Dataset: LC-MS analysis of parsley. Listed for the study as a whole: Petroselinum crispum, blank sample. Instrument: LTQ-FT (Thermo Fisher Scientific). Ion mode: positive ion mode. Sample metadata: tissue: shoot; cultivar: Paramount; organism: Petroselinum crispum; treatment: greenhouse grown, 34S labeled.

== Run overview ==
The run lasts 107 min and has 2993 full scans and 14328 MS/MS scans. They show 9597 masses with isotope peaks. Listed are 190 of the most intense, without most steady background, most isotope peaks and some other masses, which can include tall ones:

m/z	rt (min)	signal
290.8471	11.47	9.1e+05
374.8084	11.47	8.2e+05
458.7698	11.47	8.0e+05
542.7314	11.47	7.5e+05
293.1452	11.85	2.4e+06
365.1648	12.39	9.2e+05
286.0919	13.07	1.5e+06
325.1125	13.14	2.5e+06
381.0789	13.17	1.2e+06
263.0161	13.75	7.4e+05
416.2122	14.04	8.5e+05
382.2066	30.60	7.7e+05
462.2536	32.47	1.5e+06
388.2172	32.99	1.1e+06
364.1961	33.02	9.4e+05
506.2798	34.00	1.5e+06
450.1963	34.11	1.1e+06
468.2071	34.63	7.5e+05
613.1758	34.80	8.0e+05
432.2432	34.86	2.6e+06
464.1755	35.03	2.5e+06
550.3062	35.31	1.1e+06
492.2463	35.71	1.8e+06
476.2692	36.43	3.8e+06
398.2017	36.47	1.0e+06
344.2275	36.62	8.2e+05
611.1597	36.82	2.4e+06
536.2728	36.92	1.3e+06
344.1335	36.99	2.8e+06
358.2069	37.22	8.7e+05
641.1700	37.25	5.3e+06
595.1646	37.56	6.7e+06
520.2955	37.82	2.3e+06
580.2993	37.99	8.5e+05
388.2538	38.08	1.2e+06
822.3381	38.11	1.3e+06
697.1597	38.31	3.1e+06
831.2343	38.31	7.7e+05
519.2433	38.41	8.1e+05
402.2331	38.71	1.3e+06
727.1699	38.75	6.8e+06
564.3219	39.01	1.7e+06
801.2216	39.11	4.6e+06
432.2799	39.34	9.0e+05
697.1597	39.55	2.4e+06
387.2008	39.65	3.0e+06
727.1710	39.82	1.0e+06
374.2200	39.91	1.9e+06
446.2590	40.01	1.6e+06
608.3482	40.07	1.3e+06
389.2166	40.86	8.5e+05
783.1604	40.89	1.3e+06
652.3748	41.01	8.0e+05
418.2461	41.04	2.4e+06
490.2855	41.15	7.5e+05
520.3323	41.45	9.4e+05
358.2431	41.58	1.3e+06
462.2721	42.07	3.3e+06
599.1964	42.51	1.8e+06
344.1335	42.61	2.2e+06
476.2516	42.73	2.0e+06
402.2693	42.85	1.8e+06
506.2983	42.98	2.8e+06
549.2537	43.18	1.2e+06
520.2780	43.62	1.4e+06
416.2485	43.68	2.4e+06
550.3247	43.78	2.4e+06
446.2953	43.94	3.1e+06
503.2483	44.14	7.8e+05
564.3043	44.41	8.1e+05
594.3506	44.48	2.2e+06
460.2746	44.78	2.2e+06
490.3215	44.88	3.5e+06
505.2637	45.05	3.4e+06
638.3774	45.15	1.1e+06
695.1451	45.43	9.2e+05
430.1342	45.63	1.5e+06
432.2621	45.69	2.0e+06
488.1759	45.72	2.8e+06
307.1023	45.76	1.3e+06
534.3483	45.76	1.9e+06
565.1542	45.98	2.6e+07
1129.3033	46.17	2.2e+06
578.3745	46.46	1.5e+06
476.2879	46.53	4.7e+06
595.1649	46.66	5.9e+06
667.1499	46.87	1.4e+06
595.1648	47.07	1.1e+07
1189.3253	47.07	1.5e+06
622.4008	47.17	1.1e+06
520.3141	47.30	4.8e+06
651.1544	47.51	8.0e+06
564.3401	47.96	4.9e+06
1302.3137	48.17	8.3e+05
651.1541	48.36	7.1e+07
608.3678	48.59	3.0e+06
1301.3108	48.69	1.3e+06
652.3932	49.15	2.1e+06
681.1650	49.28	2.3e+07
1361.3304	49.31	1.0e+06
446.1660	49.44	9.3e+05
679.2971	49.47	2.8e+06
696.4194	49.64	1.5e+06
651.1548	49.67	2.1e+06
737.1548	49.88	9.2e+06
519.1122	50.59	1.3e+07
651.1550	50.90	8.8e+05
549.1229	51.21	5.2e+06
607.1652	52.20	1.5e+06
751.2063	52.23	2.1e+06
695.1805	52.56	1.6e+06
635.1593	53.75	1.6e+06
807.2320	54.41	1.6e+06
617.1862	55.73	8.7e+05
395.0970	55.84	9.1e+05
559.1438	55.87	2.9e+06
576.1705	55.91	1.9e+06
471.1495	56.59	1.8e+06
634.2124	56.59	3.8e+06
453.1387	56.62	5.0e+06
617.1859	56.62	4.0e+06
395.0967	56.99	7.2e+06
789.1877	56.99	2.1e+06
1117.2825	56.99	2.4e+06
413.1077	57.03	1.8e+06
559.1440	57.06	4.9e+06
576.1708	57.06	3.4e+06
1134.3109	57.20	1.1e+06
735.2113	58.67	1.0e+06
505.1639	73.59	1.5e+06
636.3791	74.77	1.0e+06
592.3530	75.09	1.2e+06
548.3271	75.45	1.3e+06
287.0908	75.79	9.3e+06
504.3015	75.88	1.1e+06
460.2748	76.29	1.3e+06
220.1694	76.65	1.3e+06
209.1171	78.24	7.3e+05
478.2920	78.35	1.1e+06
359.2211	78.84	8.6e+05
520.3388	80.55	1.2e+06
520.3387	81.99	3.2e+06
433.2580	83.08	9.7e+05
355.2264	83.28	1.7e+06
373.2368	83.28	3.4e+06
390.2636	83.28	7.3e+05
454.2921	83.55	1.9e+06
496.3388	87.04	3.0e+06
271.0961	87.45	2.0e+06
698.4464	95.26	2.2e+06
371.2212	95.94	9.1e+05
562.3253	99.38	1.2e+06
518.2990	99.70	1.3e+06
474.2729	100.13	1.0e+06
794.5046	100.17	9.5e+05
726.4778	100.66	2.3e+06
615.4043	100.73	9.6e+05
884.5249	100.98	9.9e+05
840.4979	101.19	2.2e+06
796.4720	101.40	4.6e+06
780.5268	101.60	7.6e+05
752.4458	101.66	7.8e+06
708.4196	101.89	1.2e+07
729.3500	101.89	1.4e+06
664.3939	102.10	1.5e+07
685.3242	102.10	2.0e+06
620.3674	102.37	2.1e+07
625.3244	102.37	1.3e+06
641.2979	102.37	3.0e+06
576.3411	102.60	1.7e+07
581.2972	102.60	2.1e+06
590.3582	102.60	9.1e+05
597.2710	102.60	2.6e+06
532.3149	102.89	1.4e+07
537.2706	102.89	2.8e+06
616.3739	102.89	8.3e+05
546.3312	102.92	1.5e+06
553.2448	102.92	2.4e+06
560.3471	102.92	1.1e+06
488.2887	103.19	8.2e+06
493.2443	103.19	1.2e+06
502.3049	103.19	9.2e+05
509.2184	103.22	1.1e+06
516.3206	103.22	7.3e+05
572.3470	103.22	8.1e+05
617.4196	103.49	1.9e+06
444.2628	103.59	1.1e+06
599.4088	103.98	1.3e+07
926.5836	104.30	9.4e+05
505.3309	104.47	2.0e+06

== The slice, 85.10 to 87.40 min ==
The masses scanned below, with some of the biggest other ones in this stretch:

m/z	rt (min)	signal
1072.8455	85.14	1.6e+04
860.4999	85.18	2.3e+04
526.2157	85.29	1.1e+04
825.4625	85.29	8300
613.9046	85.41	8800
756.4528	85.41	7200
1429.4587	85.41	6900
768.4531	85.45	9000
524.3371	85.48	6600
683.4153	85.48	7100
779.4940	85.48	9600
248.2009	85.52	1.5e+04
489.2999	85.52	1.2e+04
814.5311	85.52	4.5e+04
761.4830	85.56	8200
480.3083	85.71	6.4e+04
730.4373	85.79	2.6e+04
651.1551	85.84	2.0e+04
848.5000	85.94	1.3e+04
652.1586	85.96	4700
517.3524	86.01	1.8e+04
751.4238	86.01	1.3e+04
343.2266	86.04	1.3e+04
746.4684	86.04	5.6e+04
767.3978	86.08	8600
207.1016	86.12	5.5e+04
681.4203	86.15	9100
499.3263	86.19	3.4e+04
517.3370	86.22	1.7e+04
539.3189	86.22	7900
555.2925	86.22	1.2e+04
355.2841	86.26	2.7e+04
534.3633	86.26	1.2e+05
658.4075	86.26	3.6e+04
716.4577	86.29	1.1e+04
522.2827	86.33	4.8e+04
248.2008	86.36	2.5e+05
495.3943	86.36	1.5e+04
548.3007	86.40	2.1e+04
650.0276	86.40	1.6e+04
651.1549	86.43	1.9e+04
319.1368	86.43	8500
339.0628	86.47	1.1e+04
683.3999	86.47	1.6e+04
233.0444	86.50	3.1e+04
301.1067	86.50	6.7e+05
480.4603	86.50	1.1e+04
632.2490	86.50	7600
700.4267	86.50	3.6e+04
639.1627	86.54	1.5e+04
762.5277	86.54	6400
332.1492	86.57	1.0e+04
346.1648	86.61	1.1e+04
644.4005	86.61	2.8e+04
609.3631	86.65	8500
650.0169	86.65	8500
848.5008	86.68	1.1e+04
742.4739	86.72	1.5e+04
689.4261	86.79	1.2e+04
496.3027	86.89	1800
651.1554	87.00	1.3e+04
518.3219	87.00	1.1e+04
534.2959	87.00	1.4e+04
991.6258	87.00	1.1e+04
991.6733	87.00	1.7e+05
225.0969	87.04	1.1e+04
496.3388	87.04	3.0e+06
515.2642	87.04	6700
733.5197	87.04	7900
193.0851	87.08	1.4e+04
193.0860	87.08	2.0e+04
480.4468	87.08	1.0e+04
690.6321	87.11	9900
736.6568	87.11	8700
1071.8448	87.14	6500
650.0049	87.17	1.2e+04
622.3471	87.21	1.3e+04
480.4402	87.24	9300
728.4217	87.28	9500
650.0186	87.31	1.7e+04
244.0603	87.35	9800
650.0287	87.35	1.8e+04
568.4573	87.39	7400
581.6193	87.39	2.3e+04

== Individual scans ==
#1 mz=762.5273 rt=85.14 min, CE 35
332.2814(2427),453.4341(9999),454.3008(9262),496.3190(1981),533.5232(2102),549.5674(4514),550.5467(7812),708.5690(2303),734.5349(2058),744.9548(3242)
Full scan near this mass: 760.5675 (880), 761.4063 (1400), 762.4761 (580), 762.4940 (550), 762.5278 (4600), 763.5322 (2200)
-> Losses from the precursor: CO to 734.5349. Best ion formula, uncertain: C40H77NO10P+.

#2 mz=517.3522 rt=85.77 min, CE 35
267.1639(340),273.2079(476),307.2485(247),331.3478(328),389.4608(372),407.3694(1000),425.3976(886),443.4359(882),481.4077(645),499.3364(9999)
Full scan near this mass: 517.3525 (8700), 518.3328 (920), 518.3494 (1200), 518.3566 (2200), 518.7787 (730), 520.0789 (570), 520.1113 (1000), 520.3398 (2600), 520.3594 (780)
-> Best ion formula, uncertain: C31H49O6+.

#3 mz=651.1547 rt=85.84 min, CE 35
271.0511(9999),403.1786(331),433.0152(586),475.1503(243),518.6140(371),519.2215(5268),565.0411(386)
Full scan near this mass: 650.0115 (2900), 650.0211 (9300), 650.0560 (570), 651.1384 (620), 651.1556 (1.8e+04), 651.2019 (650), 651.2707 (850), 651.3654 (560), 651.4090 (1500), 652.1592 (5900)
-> Ion formula C29H31O17+; adduct and structure open. This scan alone may not settle the call. Much of the strong signal is not assigned to this ion.

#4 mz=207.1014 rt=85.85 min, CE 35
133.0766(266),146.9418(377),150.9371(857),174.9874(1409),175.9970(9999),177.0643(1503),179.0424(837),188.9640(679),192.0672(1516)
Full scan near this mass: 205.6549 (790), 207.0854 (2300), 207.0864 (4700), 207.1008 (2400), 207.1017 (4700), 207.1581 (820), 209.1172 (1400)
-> Ion formula C12H15O3+; adduct and structure open. This scan alone may not settle the call. Much of the strong signal is not assigned to this ion. The spectrum may be mixed.

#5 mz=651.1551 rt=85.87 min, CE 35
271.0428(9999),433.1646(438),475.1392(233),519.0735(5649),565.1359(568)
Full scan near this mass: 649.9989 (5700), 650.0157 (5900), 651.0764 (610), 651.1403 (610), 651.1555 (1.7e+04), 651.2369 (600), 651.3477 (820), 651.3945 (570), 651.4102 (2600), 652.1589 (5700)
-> Ion formula C29H31O17+; adduct and structure open. This scan alone may not settle the call.

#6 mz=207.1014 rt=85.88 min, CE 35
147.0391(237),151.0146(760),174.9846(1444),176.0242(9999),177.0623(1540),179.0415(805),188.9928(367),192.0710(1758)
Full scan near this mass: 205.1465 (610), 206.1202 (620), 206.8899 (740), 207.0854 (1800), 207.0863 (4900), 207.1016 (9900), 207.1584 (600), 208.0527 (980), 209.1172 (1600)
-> Ion formula C12H15O3+; adduct and structure open. This scan alone may not settle the call. Much of the strong signal is not assigned to this ion.

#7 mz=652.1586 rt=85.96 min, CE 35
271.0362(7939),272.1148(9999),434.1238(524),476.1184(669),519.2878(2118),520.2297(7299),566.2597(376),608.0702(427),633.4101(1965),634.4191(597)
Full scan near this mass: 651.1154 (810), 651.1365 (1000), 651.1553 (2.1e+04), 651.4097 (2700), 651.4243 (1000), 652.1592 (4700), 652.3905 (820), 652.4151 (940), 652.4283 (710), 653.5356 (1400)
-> Best ion formula, uncertain: C29H31O17+. What was isolated is the M+1 isotope of that ion. The spectrum may be mixed.

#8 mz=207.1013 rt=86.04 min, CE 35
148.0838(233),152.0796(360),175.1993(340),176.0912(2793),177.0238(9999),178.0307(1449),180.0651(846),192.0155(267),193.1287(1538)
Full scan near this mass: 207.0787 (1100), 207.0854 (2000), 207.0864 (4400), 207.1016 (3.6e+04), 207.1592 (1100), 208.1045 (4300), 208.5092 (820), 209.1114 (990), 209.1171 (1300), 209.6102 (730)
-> Ion formula C12H15O3+; adduct and structure open. This scan alone may not settle the call. Much of the strong signal is not assigned to this ion.

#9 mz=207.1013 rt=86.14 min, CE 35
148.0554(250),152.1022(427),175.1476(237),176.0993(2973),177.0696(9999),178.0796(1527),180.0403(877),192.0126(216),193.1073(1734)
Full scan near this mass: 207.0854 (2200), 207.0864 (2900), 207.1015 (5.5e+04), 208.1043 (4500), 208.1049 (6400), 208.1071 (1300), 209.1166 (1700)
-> Ion formula C12H15O3+; adduct and structure open. This scan alone may not settle the call. Much of the strong signal is not assigned to this ion.

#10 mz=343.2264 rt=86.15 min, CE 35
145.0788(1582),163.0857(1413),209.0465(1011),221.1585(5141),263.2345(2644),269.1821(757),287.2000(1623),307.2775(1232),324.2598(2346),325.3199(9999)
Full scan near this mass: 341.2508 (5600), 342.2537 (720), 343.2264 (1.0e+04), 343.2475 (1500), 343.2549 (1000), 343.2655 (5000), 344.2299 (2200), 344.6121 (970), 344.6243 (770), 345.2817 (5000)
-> Best ion formula, uncertain: C22H31O3+. Much of the strong signal is not assigned to this ion.

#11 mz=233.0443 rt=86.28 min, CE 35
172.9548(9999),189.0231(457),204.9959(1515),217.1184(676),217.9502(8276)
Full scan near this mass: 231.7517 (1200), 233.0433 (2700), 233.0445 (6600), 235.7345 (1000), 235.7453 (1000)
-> Ion formula C12H9O5+; adduct and structure open. This scan alone may not settle the call. Much of the strong signal is not assigned to this ion.

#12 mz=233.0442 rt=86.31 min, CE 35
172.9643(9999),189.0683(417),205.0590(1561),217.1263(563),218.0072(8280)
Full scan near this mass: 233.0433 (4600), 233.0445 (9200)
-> Ion formula C12H9O5+; adduct and structure open. This scan alone may not settle the call. Much of the strong signal is not assigned to this ion.

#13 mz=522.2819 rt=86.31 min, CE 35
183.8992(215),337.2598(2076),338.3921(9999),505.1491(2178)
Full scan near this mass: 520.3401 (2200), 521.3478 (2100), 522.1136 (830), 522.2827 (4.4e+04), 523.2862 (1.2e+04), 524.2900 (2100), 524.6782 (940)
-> Best ion formula, uncertain: C24H45NO9P+. This scan alone may not settle the call. Much of the strong signal is not assigned to this ion.

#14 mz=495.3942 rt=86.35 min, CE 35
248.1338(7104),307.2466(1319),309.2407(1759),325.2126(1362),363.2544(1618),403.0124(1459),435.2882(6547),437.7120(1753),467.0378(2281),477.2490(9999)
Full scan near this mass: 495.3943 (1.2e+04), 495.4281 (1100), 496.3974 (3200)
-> Best ion formula, uncertain: C32H51N2O2+. Another ion of the same compound would help confirm this. Much of the strong signal is not assigned to this ion.

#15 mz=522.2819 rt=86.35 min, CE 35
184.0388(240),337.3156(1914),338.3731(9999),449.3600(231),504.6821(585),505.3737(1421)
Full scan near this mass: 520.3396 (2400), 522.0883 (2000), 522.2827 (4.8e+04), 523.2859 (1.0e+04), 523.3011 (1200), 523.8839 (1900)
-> Best ion formula, uncertain: C24H45NO9P+. This scan alone may not settle the call. Much of the strong signal is not assigned to this ion.

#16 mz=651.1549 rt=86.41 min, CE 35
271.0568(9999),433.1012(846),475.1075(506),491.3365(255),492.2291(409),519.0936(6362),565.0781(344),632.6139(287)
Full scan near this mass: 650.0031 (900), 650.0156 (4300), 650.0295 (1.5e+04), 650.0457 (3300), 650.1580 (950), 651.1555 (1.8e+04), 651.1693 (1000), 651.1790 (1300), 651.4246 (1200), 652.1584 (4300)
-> Ion formula C29H31O17+; adduct and structure open. This scan alone may not settle the call.

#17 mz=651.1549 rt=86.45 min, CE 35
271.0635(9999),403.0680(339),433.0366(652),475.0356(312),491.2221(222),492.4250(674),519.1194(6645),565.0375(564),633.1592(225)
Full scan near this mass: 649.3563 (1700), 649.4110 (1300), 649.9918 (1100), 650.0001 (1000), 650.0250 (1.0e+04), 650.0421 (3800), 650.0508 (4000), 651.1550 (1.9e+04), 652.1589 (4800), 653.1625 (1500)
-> Ion formula C29H31O17+; adduct and structure open. This scan alone may not settle the call.

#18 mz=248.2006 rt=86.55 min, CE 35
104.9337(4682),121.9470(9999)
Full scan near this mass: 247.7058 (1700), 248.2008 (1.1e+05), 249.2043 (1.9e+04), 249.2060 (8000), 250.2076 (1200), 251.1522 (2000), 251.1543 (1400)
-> Ion formula C16H26NO+; adduct and structure open. This scan alone may not settle the call. Much of the strong signal is not assigned to this ion.

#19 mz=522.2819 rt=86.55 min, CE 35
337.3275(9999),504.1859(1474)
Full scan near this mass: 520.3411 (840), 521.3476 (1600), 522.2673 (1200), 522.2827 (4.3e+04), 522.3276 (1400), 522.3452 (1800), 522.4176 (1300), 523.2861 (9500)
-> Best ion formula, uncertain: C24H45NO9P+. This scan alone may not settle the call. Much of the strong signal is not assigned to this ion.

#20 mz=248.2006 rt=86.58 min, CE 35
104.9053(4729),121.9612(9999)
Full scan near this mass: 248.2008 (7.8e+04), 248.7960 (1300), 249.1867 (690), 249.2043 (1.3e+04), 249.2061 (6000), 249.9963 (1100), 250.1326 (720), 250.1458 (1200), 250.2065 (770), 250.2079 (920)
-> Ion formula C16H26NO+; adduct and structure open. This scan alone may not settle the call. Much of the strong signal is not assigned to this ion.

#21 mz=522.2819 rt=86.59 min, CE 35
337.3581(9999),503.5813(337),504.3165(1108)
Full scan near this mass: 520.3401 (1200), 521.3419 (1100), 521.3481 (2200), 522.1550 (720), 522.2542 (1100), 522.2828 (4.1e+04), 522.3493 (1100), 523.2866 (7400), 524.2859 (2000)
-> Best ion formula, uncertain: C24H45NO9P+. This scan alone may not settle the call. Much of the strong signal is not assigned to this ion.

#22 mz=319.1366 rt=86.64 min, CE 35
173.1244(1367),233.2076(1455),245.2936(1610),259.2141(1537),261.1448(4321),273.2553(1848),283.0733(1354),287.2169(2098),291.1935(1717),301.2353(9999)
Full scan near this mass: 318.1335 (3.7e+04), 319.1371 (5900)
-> Best ion formula, uncertain: C17H20NO5+. What was isolated is the M+1 isotope of that ion.

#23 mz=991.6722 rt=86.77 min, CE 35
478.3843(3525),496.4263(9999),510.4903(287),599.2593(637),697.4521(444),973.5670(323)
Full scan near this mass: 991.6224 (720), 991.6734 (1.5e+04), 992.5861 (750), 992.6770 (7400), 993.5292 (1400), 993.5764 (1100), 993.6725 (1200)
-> Best ion formula, uncertain: C48H101N2O14P2+. Another ion of the same compound would help confirm this. Estimated probability 0.70.

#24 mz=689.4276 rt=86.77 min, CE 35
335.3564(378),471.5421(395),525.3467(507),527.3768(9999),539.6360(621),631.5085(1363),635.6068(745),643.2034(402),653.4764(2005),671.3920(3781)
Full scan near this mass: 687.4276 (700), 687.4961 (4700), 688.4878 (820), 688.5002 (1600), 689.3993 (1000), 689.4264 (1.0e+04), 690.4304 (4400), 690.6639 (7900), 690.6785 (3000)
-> Losses from the precursor: C6H10O5 to 527.3768. Tentative formulas, best first: C38H62N2O7P+ 0.09. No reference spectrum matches.

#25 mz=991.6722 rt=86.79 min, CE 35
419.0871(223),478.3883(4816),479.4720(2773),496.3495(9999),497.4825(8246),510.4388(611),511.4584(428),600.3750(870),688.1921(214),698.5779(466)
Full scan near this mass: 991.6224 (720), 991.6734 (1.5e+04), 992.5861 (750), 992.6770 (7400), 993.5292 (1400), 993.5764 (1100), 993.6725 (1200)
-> A weak lead: LPC 16:0, C24H50NO7P, [2M+H]+. Another ion of the same compound would help confirm this. Estimated probability 0.60.

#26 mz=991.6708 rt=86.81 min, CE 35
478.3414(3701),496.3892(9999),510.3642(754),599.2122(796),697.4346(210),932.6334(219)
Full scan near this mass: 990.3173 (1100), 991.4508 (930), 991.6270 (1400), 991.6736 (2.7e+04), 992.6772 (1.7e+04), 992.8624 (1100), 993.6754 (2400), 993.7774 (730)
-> A weak lead: LPC 16:0, C24H50NO7P, [2M+H]+. Another ion of the same compound would help confirm this. Estimated probability 0.53.

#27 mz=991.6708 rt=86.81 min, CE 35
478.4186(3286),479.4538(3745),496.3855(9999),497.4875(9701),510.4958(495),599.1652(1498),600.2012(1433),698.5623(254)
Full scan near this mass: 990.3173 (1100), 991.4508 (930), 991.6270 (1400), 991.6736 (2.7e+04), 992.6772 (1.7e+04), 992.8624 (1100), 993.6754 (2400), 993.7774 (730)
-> Ion formula C48H101N2O14P2+; adduct and structure open. Another ion of the same compound would help confirm this.

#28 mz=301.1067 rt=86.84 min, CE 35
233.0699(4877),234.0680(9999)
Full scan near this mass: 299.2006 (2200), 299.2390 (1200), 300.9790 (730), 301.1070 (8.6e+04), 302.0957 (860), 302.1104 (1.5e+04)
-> Best ion formula, uncertain: C17H17O5+. Another ion of the same compound would help confirm this. Estimated probability 0.60.

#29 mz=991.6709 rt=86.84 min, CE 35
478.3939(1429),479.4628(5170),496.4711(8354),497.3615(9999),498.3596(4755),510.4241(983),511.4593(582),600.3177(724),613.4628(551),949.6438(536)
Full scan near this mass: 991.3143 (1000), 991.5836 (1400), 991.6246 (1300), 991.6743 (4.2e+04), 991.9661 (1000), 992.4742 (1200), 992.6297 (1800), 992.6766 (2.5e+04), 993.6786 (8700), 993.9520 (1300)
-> Probably LPC 16:0, C24H50NO7P, as [2M+H]+. Another ion of the same compound would help confirm this. Estimated probability 0.72.

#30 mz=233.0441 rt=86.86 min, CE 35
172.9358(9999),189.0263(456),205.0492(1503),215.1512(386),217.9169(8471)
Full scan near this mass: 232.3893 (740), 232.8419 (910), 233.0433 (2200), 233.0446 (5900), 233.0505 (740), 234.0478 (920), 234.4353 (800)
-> Likely inorganic or metal-containing ion. Estimated probability 0.65.

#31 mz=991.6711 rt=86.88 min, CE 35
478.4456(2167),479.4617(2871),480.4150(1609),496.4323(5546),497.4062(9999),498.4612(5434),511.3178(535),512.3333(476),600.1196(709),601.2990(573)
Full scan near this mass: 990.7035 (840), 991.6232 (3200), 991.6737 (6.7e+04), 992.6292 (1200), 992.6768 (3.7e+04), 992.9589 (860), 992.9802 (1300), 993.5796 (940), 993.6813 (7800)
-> Probably LPC 16:0, C24H50NO7P, as [2M+H]+. Another ion of the same compound would help confirm this. Estimated probability 0.72.

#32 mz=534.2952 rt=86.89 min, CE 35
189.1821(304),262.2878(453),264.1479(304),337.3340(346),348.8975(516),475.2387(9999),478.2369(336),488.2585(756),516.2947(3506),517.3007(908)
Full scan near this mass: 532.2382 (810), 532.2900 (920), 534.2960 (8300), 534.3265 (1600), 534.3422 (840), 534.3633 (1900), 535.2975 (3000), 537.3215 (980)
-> Ion formula C24H50KNO7P+; adduct and structure open. Another ion of the same compound would help confirm this. Much of the strong signal is not assigned to this ion.

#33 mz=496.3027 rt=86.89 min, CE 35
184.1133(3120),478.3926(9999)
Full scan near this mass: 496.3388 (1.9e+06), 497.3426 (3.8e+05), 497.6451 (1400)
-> Best ion formula, uncertain: C23H47NO8P+. This scan alone may not settle the call. Much of the strong signal is not assigned to this ion. The spectrum may be mixed.

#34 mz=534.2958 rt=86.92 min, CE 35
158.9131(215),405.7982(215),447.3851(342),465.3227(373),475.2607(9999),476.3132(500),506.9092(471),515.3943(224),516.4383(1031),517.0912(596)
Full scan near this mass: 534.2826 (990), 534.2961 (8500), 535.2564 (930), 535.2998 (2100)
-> Best ion formula, uncertain: C24H50KNO7P+. Another ion of the same compound would help confirm this. Estimated probability 0.70.

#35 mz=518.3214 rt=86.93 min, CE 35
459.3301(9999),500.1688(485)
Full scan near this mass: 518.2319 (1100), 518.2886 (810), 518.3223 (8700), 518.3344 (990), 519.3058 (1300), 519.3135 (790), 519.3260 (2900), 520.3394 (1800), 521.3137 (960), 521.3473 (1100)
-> Elutes with scan 32, and together they fit one molecule, C24H50NO7P, as [M+K]+ there and [M+Na]+ here. The ion is then C24H50NNaO7P+.

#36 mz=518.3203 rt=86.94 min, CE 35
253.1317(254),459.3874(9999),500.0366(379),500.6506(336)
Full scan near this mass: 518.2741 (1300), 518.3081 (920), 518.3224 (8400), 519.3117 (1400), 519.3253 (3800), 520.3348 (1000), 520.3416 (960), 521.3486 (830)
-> Elutes with scan 32, and the two masses fit one molecule, C24H50NO7P, as [M+K]+ there and [M+Na]+ here. That would make the ion C24H50NNaO7P+.

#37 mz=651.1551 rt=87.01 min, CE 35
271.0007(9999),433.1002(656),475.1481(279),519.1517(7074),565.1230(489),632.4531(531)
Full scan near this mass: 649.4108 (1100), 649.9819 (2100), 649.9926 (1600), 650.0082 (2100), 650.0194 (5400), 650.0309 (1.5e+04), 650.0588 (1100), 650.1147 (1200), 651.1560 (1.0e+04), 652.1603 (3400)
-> Ion formula C29H31O17+; adduct and structure open. This scan alone may not settle the call.

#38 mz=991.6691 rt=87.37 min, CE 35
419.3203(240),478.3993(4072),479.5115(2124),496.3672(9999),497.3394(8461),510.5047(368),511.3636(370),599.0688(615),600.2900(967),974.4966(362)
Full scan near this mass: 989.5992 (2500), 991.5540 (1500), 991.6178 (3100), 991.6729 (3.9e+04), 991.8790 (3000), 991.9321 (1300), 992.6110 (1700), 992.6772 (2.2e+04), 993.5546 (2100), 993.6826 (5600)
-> A weak lead: LPC 16:0, C24H50NO7P, [2M+H]+. Another ion of the same compound would help confirm this. Estimated probability 0.50.

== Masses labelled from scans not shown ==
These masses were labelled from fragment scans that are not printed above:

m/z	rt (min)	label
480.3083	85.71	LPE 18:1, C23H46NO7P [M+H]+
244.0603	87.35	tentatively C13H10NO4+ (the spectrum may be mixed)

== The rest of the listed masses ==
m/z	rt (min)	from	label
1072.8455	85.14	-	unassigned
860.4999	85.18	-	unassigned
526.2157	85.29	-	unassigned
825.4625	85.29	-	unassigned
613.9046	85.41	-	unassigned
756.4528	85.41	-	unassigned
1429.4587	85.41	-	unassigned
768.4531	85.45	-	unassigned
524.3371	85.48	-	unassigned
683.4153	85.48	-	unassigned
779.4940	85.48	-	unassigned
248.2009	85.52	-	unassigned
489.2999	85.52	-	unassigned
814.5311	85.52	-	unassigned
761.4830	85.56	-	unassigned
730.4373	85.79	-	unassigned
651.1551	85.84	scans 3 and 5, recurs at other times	probably C29H31O17+ (the spectrum may be mixed) (perhaps background, or a peak's tail)
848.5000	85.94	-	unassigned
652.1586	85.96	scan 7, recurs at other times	perhaps an isotope peak of C29H31O17+ (perhaps background, or a peak's tail)
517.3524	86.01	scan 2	tentatively C31H49O6+
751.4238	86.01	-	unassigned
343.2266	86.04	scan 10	tentatively C22H31O3+ (the spectrum may be mixed)
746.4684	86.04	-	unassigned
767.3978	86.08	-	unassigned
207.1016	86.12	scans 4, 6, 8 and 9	probably C12H15O3+ (the spectrum may be mixed)
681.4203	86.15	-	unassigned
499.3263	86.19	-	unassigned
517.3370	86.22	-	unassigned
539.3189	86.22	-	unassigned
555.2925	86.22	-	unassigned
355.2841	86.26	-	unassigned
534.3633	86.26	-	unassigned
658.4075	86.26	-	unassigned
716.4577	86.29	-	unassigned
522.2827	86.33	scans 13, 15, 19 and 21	tentatively C24H45NO9P+ (the spectrum may be mixed)
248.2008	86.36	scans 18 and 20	probably C16H26NO+ (the spectrum may be mixed)
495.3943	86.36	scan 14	tentatively C32H51N2O2+ (the spectrum may be mixed)
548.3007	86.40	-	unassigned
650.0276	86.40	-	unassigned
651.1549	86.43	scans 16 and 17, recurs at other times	probably C29H31O17+ (perhaps background, or a peak's tail)
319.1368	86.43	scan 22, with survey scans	probably an isotope peak of 318.1335
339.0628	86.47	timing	probably [M+K]+ of the molecule that gives 301.1067 (tentatively C17H16O5)
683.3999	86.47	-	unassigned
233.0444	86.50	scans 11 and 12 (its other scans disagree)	probably C12H9O5+ (the spectrum may be mixed)
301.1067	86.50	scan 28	tentatively C17H17O5+, which with 339.0628 and 639.1627 fits [M+H]+ of C17H16O5
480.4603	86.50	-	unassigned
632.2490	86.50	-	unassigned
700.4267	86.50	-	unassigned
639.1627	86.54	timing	probably [2M+K]+ of the molecule that gives 301.1067 (tentatively C17H16O5)
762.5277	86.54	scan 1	tentatively C40H77NO10P+
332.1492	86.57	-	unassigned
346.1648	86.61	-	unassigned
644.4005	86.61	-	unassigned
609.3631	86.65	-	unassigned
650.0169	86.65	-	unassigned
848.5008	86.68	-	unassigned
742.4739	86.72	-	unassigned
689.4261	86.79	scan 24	unassigned
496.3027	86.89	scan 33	tentatively C23H47NO8P+ (the spectrum may be mixed)
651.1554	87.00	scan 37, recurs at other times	probably C29H31O17+ (perhaps background, or a peak's tail)
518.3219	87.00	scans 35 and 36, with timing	probably [M+Na]+ of the molecule that gives 534.2959 (C24H50NO7P)
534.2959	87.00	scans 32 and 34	probably C24H50KNO7P+ (the spectrum may be mixed), which with 496.3388 and 518.3219 fits [M+K]+ of C24H50NO7P
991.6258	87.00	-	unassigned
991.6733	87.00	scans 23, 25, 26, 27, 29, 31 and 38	likely LPC 16:0, C24H50NO7P [2M+H]+
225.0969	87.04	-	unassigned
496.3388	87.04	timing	probably [M+H]+ of the molecule that gives 534.2959 (C24H50NO7P)
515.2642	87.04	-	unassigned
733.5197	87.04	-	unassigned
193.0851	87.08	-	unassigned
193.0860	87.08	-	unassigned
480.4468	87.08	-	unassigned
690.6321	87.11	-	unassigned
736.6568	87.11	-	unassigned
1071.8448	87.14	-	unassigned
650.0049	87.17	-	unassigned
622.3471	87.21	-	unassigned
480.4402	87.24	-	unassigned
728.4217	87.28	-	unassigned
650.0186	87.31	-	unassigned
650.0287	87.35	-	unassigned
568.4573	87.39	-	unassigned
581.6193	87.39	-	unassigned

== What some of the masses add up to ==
- At 86.50 min, 3 masses probably come from one molecule, C17H16O5: 301.1067 [M+H]+, 339.0628 [M+K]+ and 639.1627 [2M+K]+.
- At 87.00 min, 3 masses probably come from one molecule, C24H50NO7P: 534.2959 [M+K]+, 496.3388 [M+H]+ and 518.3219 [M+Na]+.